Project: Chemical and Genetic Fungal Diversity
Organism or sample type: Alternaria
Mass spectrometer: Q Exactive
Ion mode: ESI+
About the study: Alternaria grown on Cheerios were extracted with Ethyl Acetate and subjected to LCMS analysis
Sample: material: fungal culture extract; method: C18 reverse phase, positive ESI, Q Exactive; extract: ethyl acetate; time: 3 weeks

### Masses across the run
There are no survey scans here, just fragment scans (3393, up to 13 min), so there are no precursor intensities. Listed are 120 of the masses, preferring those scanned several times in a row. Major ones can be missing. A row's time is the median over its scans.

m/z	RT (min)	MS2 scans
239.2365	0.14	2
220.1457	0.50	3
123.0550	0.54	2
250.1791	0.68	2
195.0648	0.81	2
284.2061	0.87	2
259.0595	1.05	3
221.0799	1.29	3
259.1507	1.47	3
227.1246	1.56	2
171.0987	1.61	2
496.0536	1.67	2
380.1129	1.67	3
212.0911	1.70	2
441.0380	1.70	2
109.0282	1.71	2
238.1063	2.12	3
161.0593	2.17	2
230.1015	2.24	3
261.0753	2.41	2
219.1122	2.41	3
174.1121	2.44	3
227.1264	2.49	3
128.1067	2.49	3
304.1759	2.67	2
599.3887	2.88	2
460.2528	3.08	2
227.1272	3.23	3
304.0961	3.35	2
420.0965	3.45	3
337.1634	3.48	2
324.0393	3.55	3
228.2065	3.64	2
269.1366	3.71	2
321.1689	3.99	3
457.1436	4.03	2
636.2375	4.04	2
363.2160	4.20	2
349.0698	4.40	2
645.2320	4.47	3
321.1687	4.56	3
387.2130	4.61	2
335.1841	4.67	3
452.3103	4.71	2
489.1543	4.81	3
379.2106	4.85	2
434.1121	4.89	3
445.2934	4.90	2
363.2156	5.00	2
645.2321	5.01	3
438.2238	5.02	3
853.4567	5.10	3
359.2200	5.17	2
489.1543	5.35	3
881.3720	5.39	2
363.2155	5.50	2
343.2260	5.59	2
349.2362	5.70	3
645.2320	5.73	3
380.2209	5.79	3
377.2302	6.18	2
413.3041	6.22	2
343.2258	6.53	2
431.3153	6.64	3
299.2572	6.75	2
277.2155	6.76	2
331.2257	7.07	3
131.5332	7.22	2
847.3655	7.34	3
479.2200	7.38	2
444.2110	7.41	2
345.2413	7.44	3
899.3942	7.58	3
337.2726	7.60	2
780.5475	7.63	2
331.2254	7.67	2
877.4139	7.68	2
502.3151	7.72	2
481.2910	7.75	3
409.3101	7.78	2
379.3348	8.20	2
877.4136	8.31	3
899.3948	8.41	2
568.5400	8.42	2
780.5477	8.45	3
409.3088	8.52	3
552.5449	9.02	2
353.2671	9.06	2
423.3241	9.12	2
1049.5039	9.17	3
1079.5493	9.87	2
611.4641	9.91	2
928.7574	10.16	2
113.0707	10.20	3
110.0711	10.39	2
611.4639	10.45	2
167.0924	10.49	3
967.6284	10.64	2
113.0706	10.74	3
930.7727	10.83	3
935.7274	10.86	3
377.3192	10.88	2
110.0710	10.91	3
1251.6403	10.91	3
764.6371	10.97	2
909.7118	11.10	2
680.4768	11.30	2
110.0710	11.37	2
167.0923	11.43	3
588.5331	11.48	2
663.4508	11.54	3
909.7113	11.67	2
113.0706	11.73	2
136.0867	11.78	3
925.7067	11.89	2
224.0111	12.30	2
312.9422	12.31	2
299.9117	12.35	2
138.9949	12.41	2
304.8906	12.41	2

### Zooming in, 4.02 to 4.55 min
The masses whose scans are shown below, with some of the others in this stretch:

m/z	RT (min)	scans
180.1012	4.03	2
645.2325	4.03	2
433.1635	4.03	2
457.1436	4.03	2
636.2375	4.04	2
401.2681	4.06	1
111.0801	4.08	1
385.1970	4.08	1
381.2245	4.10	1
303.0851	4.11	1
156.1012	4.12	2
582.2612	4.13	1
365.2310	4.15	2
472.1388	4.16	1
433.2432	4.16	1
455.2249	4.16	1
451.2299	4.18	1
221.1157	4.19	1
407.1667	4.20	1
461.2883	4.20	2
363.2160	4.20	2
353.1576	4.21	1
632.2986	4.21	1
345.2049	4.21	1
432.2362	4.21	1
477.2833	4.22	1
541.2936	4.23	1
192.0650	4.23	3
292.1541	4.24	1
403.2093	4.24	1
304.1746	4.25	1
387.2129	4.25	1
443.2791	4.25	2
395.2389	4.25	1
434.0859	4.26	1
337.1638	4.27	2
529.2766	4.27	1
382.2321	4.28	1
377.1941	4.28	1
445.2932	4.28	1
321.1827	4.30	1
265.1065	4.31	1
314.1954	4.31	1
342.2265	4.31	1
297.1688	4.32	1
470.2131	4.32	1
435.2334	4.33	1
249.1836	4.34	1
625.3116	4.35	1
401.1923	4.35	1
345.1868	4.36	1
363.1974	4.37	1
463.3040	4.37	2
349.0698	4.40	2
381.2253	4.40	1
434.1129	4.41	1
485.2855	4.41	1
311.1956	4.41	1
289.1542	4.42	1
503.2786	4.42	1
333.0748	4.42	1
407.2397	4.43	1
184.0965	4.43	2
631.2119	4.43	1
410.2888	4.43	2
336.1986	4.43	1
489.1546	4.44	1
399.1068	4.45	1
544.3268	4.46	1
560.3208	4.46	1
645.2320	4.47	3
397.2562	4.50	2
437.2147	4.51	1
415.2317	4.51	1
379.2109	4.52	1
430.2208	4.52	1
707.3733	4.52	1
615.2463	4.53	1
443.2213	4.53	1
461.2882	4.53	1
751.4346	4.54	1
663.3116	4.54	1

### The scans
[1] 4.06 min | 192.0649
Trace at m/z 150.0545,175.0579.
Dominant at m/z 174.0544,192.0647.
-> The ion is C10H10NO3+. Estimated probability 1.00.
Peak formulas, by exact mass:
- 192.0647 precursor
- 174.0544 C10H8NO2+ (H2O lost)

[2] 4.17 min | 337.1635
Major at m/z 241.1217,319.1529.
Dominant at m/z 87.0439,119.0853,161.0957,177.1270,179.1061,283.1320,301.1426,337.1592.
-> C18H25O6+; most likely C18H24O6 as [M+H]+. No structure assigned. Estimated probability 0.74.
Chance of each structure for C18H24O6 [M+H]+:
- 0.05 Dihydrotetrodecamycin, CC1OC(=O)C2=C1OC1C(O)C3(O)CCCCC3C(C)(C2=O)C1C
- 0.03 CC(CCC(=O)O)C1=CCC2(C)OC3=C(CC12)C(=O)C(O)CC3O (in silico)
- 0.92 none of these
Peak formulas, by exact mass:
- 319.1529 C18H23O5+ (H2O lost)
- 301.1426 C18H21O4+ (2 H2O lost)
- 283.1320 C18H19O3+ (3 H2O lost)
- 241.1217 C16H17O2+
- 179.1061 C11H15O2+
- 177.1270 C12H17O+
- 161.0957 C11H13O+
- 119.0853 C9H11+
- 87.0439 C4H7O2+

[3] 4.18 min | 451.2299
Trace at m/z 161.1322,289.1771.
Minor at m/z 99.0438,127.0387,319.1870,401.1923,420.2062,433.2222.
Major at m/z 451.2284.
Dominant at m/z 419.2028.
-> C22H36NaO8+; most likely C22H36O8 as [M+Na]+. No structure assigned. Estimated probability 0.96.
Peak formulas, by exact mass:
- 451.2284 precursor
- 419.2028 C21H32NaO7+ (CH4O lost)
- 319.1870 C17H28NaO4+
- 127.0387 C6H7O3+
- 99.0438 C5H7O2+

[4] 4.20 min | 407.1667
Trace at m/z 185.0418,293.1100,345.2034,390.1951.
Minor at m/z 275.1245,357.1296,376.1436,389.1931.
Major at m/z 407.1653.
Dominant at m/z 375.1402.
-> C19H28NaO8+; most likely C19H28O8 as [M+Na]+. No structure assigned. Estimated probability 0.97.
Peak formulas, by exact mass:
- 407.1653 precursor
- 375.1402 C18H24NaO7+ (CH4O lost)
- 275.1245 C14H20NaO4+

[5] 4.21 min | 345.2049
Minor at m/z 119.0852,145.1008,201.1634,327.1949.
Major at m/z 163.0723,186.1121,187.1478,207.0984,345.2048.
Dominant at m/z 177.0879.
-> The ion is C21H29O4+. Much of the strong signal is not assigned to this ion.

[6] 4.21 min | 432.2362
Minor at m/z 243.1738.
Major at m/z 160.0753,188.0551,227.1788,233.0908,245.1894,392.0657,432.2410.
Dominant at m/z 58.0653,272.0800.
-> Best ion formula, uncertain: C24H34NO6+. A better scan would help confirm this. Estimated probability 0.80.
Peak formulas, by exact mass:
- 432.2410 precursor
- 245.1894 C17H25O+
- 243.1738 C17H23O+
- 227.1788 C17H23+
- 188.0551 C7H10NO5+
- 160.0753 C10H10NO+
- 58.0653 C3H8N+

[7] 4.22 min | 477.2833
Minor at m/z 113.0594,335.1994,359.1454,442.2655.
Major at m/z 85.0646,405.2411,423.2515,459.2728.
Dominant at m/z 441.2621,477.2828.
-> The ion is C27H41O7+. Estimated probability 1.00.
Peak formulas, by exact mass:
- 477.2828 precursor
- 459.2728 C27H39O6+ (H2O lost)
- 441.2621 C27H37O5+ (2 H2O lost)
- 423.2515 C27H35O4+ (3 H2O lost)
- 405.2411 C27H33O3+
- 113.0594 C6H9O2+
- 85.0646 C5H9O+

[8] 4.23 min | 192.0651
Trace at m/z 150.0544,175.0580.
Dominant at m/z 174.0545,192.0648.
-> The ion is C10H10NO3+. Estimated probability 1.00.
Peak formulas, by exact mass:
- 192.0648 precursor
- 174.0545 C10H8NO2+ (H2O lost)

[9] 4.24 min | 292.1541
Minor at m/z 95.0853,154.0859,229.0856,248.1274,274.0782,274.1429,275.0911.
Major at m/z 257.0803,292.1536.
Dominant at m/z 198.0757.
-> C16H22NO4+; most likely C16H21NO4 as [M+H]+. No structure assigned. Estimated probability 0.77.
Peak formulas, by exact mass:
- 292.1536 precursor
- 274.1429 C16H20NO3+ (H2O lost)
- 248.1274 C14H18NO3+ (C2H4O lost)
- 229.0856 C14H13O3+
- 198.0757 C9H12NO4+ (C7H10 lost)
- 154.0859 C8H12NO2+
- 95.0853 C7H11+

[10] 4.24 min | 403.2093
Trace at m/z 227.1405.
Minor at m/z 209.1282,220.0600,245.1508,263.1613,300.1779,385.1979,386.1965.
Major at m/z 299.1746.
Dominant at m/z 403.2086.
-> The ion is C21H32NaO6+. A better scan would help confirm this.

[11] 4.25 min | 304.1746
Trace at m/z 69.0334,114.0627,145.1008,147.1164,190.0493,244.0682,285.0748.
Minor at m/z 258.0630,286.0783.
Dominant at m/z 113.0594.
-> Best ion formula, uncertain: C14H26NO6+. Estimated probability 0.89. Class: Carboxylic acids and derivatives.
Peak formulas, by exact mass:
- 113.0594 C6H9O2+
- 69.0334 C4H5O+

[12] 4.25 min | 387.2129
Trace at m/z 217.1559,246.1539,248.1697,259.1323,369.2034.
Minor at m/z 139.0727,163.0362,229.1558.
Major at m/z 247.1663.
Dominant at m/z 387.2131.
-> C21H32NaO5+; most likely C21H32O5 as [M+Na]+. No structure assigned. Estimated probability 0.93.
Chance of each structure for C21H32O5 [M+Na]+:
- 0.21 Talarolutin B, CC1CC(=O)C2=C(O1)OC1(C)CCC3C(C)(C)C(O)CC(O)C3(C)C1C2
- 0.11 Tricycloalternarene 6a, CC(CCC(O)C(C)(C)O)C1=CCC2(C)OC3=C(CC12)C(=O)CCC3O
- 0.11 Tricycloalternarene E, CC(CO)CCCC(C)C1=CCC2(C)OC3=C(CC12O)C(=O)C(O)CC3
- 0.08 Tricycloalternarene 6b, CC(CCC(O)C(C)(C)O)C1=CCC2(C)OC3=C(CC12)C(=O)C(O)CC3
- 0.49 none of these
Peak formulas, by exact mass:
- 387.2131 precursor
- 369.2034 C21H30NaO4+ (H2O lost)
- 259.1323 C16H19O3+
- 247.1663 C14H24NaO2+
- 229.1558 C14H22NaO+
- 163.0362 C7H8NaO3+
- 139.0727 C6H12NaO2+

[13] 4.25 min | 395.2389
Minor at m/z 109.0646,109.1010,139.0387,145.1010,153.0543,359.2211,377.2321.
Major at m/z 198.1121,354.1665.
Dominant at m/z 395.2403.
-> C20H36NaO6+; most likely C20H36O6 as [M+Na]+. No structure assigned. A better scan would help confirm this. Estimated probability 0.81.
Peak formulas, by exact mass:
- 395.2403 precursor
- 153.0543 C8H9O3+
- 145.1010 C11H13+
- 139.0387 C7H7O3+
- 109.1010 C8H13+
- 109.0646 C7H9O+

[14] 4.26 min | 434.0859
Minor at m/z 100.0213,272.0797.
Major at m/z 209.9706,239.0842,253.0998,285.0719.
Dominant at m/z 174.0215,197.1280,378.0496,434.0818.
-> No confident formula. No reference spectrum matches.

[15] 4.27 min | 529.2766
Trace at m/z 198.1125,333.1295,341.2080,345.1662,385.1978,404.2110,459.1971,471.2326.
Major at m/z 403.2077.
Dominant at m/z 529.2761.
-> C28H42NaO8+; most likely C28H42O8 as [M+Na]+. No structure assigned. Estimated probability 0.72.
Peak formulas, by exact mass:
- 529.2761 precursor
- 471.2326 C25H36NaO7+ (C3H6O lost)
- 459.1971 C23H32NaO8+ (C5H10 lost)
- 403.2077 C21H32NaO6+
- 385.1978 C21H30NaO5+
- 345.1662 C18H26NaO5+
- 333.1295 C16H22NaO6+

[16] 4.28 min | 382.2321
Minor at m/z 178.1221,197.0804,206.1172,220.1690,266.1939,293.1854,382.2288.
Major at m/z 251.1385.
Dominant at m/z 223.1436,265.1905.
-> Tentative formulas, best first: C19H32N3O5+ 0.29. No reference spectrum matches.

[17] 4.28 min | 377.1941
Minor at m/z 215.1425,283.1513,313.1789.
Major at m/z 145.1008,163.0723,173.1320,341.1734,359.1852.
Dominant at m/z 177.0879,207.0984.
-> C21H29O6+; most likely C21H28O6 as [M+H]+. No structure assigned. A better scan would help confirm this. Estimated probability 0.84.
Chance of each structure for C21H28O6 [M+H]+:
- 0.14 CC1CC2=C(CC3C(C)(CCC4(O)C(C)(C)C5OC5C(=O)C34C)O2)C(=O)O1
- 0.03 CC(=CCCC(C)C1=CCC2(C)OC3=C(CC12)C(=O)C(O)CC3O)C(=O)O (in silico)
- 0.83 none of these
Peak formulas, by exact mass:
- 359.1852 C21H27O5+ (H2O lost)
- 341.1734 C21H25O4+ (2 H2O lost)
- 313.1789 C20H25O3+ (CH2O2 + H2O lost)
- 215.1425 C15H19O+
- 173.1320 C13H17+
- 145.1008 C11H13+

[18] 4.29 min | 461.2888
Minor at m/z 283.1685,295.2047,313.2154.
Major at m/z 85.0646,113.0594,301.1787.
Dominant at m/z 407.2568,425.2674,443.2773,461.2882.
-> The ion is C27H41O6+. Estimated probability 1.00.
Peak formulas, by exact mass:
- 461.2882 precursor
- 443.2773 C27H39O5+ (H2O lost)
- 425.2674 C27H37O4+ (2 H2O lost)
- 407.2568 C27H35O3+ (3 H2O lost)
- 313.2154 C21H29O2+
- 301.1787 C19H25O3+
- 295.2047 C21H27O+
- 283.1685 C19H23O2+
- 113.0594 C6H9O2+
- 85.0646 C5H9O+

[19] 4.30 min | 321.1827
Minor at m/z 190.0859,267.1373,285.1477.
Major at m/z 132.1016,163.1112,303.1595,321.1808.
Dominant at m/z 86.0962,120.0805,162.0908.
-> C17H25N2O4+; most likely C17H24N2O4 as [M+H]+. No structure assigned. Estimated probability 0.77.
Peak formulas, by exact mass:
- 321.1808 precursor
- 190.0859 C11H12NO2+
- 163.1112 C11H15O+
- 162.0908 C10H12NO+
- 132.1016 C6H14NO2+
- 120.0805 C8H10N+
- 86.0962 C5H12N+

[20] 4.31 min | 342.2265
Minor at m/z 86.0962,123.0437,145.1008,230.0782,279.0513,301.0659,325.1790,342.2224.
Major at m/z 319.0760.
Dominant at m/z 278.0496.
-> The ion is C18H32NO5+. A better scan would help confirm this. Much of the strong signal is not assigned to this ion.

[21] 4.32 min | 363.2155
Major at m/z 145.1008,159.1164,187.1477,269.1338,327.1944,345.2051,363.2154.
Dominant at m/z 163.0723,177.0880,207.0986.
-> C21H31O5+; most likely C21H30O5 as [M+H]+. No structure assigned. Estimated probability 0.75.
Peak formulas, by exact mass:
- 363.2154 precursor
- 345.2051 C21H29O4+ (H2O lost)
- 327.1944 C21H27O3+ (2 H2O lost)
- 187.1477 C14H19+
- 159.1164 C12H15+
- 145.1008 C11H13+

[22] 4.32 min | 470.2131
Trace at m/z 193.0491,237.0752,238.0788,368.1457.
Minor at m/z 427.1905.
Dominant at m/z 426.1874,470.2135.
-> C24H33NNaO7+; most likely C24H33NO7 as [M+Na]+. No structure assigned. Estimated probability 0.81.
Peak formulas, by exact mass:
- 470.2135 precursor
- 426.1874 C22H29NNaO6+ (C2H4O lost)

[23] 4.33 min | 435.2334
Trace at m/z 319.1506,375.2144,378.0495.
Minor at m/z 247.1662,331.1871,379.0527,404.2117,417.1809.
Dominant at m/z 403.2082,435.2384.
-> Neutral losses: CH4O to 403.2082. Tentative formulas, best first: C22H36NaO7+ 0.09. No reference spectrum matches.

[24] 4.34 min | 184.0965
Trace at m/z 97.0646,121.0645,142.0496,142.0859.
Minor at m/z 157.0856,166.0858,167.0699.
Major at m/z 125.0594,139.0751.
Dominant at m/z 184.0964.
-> C9H14NO3+; most likely C9H13NO3 as [M+H]+. No structure assigned. Estimated probability 0.93.
Chance of each structure for C9H13NO3 [M+H]+:
- 0.15 3-Aipta, CC(=O)C1=C(O)C(C(C)C)NC1=O
- 0.85 none of these
Peak formulas, by exact mass:
- 184.0964 precursor
- 167.0699 C9H11O3+ (NH3 lost)
- 166.0858 C9H12NO2+ (H2O lost)
- 157.0856 C8H13O3+ (HCN lost)
- 142.0859 C7H12NO2+ (C2H2O lost)
- 142.0496 C6H8NO3+ (C3H6 lost)
- 139.0751 C8H11O2+ (CH3NO lost)
- 125.0594 C7H9O2+ (C2H5NO lost)
- 121.0645 C8H9O+ (CH5NO2 lost)
- 97.0646 C6H9O+ (C3H5NO2 lost)

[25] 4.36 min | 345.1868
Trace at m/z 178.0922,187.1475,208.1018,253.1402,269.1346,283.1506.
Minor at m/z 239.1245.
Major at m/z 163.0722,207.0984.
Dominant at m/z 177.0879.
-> The ion is C13H25N6O5+. This ion alone may not settle the call. Estimated probability 0.90.
Peak formulas, by exact mass:
- 269.1346 C10H17N6O3+ (C3H8O2 lost)
- 239.1245 C9H15N6O2+
- 177.0879 C7H9N6+
- 163.0722 C6H7N6+

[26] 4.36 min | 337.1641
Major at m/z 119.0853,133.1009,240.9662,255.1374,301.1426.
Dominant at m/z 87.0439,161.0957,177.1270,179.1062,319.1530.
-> C18H25O6+; most likely C18H24O6 as [M+H]+. No structure assigned. Estimated probability 0.75.
Chance of each structure for C18H24O6 [M+H]+:
- 0.05 Dihydrotetrodecamycin, CC1OC(=O)C2=C1OC1C(O)C3(O)CCCCC3C(C)(C2=O)C1C
- 0.03 CC(CCC(=O)O)C1=CCC2(C)OC3=C(CC12)C(=O)C(O)CC3O (in silico)
- 0.92 none of these
Peak formulas, by exact mass:
- 319.1530 C18H23O5+ (H2O lost)
- 301.1426 C18H21O4+ (2 H2O lost)
- 255.1374 C17H19O2+
- 179.1062 C11H15O2+
- 177.1270 C12H17O+
- 161.0957 C11H13O+
- 133.1009 C10H13+
- 119.0853 C9H11+
- 87.0439 C4H7O2+

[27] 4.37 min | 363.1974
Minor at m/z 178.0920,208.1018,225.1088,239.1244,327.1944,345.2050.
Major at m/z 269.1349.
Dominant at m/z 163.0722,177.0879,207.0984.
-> C13H27N6O6+; most likely C13H26N6O6 as [M+H]+. No structure assigned. Estimated probability 0.93. Class: Organonitrogen compounds.
Chance of each structure for C13H26N6O6 [M+H]+:
- 0.46 COCN(CO)c1nc(N(CO)COC)nc(N(COC)COC)n1
- 0.23 COCN(COC)c1nc(N(CO)CO)nc(N(COC)COC)n1
- 0.31 none of these
Peak formulas, by exact mass:
- 269.1349 C10H17N6O3+
- 177.0879 C7H9N6+
- 163.0722 C6H7N6+

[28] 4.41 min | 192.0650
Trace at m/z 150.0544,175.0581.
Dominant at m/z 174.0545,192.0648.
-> The ion is C10H10NO3+. Estimated probability 1.00.
Peak formulas, by exact mass:
- 192.0648 precursor
- 174.0545 C10H8NO2+ (H2O lost)

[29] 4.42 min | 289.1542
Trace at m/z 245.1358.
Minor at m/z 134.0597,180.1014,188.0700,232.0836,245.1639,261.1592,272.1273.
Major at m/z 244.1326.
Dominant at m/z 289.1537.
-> C16H21N2O3+; most likely C16H20N2O3 as [M+H]+. No structure assigned. Estimated probability 0.86.
Peak formulas, by exact mass:
- 289.1537 precursor
- 272.1273 C16H18NO3+ (NH3 lost)
- 261.1592 C15H21N2O2+ (CO lost)
- 245.1639 C15H21N2O+ (CO2 lost)
- 244.1326 C15H18NO2+ (CH3NO lost)
- 232.0836 C12H12N2O3+•
- 188.0700 C11H10NO2+
- 180.1014 C10H14NO2+
- 134.0597 C8H8NO+

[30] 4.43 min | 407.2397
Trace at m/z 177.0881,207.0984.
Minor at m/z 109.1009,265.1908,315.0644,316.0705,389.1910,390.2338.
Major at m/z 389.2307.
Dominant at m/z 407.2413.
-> Small ions: 109.1009 C8H13+. No confident formula. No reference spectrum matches.

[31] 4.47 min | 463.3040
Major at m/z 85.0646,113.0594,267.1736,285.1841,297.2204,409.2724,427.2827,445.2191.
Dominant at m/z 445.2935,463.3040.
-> The ion is C27H43O6+. Estimated probability 1.00. Class: Steroids and steroid derivatives.
Peak formulas, by exact mass:
- 463.3040 precursor
- 445.2935 C27H41O5+ (H2O lost)
- 427.2827 C27H39O4+ (2 H2O lost)
- 409.2724 C27H37O3+ (3 H2O lost)
- 297.2204 C21H29O+
- 285.1841 C19H25O2+
- 113.0594 C6H9O2+
- 85.0646 C5H9O+

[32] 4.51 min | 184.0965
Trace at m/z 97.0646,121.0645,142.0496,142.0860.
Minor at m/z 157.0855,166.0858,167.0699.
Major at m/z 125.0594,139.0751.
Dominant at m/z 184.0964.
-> C9H14NO3+; most likely C9H13NO3 as [M+H]+. No structure assigned. Estimated probability 0.93.
Chance of each structure for C9H13NO3 [M+H]+:
- 0.15 3-Aipta, CC(=O)C1=C(O)C(C(C)C)NC1=O
- 0.85 none of these
Peak formulas, by exact mass:
- 184.0964 precursor
- 167.0699 C9H11O3+ (NH3 lost)
- 166.0858 C9H12NO2+ (H2O lost)
- 157.0855 C8H13O3+ (HCN lost)
- 142.0860 C7H12NO2+ (C2H2O lost)
- 142.0496 C6H8NO3+ (C3H6 lost)
- 139.0751 C8H11O2+ (CH3NO lost)
- 125.0594 C7H9O2+ (C2H5NO lost)
- 121.0645 C8H9O+ (CH5NO2 lost)
- 97.0646 C6H9O+ (C3H5NO2 lost)

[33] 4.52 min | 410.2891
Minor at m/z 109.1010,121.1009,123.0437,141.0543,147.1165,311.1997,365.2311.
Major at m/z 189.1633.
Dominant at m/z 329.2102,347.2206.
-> C23H40NO5+; most likely C23H36O5 as [M+NH4]+. No structure assigned. Estimated probability 0.96.
Peak formulas, by exact mass:
- 365.2311 C21H33O5+ (C2H7N lost)
- 347.2206 C21H31O4+
- 329.2102 C21H29O3+
- 311.1997 C21H27O2+
- 189.1633 C14H21+
- 147.1165 C11H15+
- 141.0543 C7H9O3+
- 123.0437 C7H7O2+
- 121.1009 C9H13+
- 109.1010 C8H13+

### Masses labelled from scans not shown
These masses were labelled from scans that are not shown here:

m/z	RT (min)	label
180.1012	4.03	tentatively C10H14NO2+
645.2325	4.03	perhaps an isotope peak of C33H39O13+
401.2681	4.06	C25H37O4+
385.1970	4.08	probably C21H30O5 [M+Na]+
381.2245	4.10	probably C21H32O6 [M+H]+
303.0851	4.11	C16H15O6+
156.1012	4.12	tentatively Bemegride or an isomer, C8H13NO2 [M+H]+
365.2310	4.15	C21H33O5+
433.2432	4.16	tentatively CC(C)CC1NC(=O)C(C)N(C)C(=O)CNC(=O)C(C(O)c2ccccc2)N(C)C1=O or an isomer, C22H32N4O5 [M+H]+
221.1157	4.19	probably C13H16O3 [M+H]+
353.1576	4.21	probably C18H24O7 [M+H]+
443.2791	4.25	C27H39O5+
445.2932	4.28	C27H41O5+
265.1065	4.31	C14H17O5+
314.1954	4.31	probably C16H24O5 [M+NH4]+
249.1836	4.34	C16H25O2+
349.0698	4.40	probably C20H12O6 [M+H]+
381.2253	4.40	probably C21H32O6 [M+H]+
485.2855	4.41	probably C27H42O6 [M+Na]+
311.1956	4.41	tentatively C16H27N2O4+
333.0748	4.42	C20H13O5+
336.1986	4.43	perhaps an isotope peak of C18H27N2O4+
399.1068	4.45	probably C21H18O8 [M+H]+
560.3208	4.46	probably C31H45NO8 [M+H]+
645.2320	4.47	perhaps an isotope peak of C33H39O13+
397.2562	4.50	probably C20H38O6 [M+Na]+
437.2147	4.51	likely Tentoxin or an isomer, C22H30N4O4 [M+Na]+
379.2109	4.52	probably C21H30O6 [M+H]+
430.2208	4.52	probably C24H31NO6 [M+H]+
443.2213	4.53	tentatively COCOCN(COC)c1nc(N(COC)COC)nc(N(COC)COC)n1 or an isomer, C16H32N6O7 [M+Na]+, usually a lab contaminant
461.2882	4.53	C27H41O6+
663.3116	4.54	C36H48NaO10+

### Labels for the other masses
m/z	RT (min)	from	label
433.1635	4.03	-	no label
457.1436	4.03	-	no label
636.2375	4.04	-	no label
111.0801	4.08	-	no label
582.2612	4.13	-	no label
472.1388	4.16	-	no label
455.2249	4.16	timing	probably [M+Na]+ of the molecule that gives 433.2432 (C22H32N4O5)
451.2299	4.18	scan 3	probably C22H36O8 [M+Na]+
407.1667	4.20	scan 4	probably C19H28O8 [M+Na]+
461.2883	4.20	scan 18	C27H41O6+
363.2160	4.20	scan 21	probably C21H30O5 [M+H]+
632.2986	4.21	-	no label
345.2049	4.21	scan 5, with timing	probably [M+H-H2O]+ of the molecule that gives 363.2160 (C21H30O5)
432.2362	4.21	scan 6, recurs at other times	tentatively C24H34NO6+ (perhaps background, or a peak's tail)
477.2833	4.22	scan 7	C27H41O7+
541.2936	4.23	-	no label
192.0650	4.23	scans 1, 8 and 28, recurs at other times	C10H10NO3+ (perhaps background, or a peak's tail)
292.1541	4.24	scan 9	probably C16H21NO4 [M+H]+
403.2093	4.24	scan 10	probably C21H32NaO6+
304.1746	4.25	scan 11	tentatively C14H26NO6+
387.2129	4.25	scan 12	probably C21H32O5 [M+Na]+
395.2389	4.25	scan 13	probably C20H36O6 [M+Na]+
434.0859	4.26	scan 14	no label
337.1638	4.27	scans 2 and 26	probably C18H24O6 [M+H]+
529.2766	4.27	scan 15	probably C28H42O8 [M+Na]+
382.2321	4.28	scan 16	no label
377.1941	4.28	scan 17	probably C21H28O6 [M+H]+
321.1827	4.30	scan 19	probably C17H24N2O4 [M+H]+
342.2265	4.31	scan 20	probably C18H32NO5+ (the spectrum may be mixed)
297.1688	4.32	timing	probably [M+H]+ of the molecule that gives 314.1954 (C16H24O5)
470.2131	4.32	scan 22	probably C24H33NO7 [M+Na]+
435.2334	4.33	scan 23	no label
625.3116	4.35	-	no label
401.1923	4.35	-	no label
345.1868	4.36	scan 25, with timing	probably [M+H-H2O]+ of the molecule that gives 363.1974 (C13H26N6O6)
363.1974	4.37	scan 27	probably C13H26N6O6 [M+H]+
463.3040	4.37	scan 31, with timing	probably [M+H]+ of the molecule that gives 485.2855 (C27H42O6)
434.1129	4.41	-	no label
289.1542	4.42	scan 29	probably C16H20N2O3 [M+H]+
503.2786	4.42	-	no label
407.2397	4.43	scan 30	no label
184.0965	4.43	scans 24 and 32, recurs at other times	probably C9H13NO3 [M+H]+ (perhaps background, or a peak's tail)
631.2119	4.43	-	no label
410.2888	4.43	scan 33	probably C23H36O5 [M+NH4]+
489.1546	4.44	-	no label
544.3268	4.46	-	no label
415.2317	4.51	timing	probably [M+H]+ of the molecule that gives 437.2147 (likely Tentoxin or an isomer)
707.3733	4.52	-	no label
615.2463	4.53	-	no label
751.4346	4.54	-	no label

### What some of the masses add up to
- At 4.16 min, 2 masses probably come from one molecule, tentatively CC(C)CC1NC(=O)C(C)N(C)C(=O)CNC(=O)C(C(O)c2ccccc2)N(C)C1=O or an isomer (C22H32N4O5): 433.2432 [M+H]+ and 455.2249 [M+Na]+.
- At 4.20 min, 2 masses probably come from one molecule, C21H30O5: 363.2160 [M+H]+ and 345.2049 [M+H-H2O]+.
- At 4.31 min, 2 masses probably come from one molecule, C16H24O5: 314.1954 [M+NH4]+ and 297.1688 [M+H]+.
- At 4.37 min, 2 masses probably come from one molecule, C13H26N6O6: 363.1974 [M+H]+ and 345.1868 [M+H-H2O]+.
- At 4.41 min, 2 masses probably come from one molecule, C27H42O6: 485.2855 [M+Na]+ and 463.3040 [M+H]+.
- At 4.51 min, 2 masses probably come from one molecule, likely Tentoxin or an isomer (C22H30N4O4): 437.2147 [M+Na]+ and 415.2317 [M+H]+.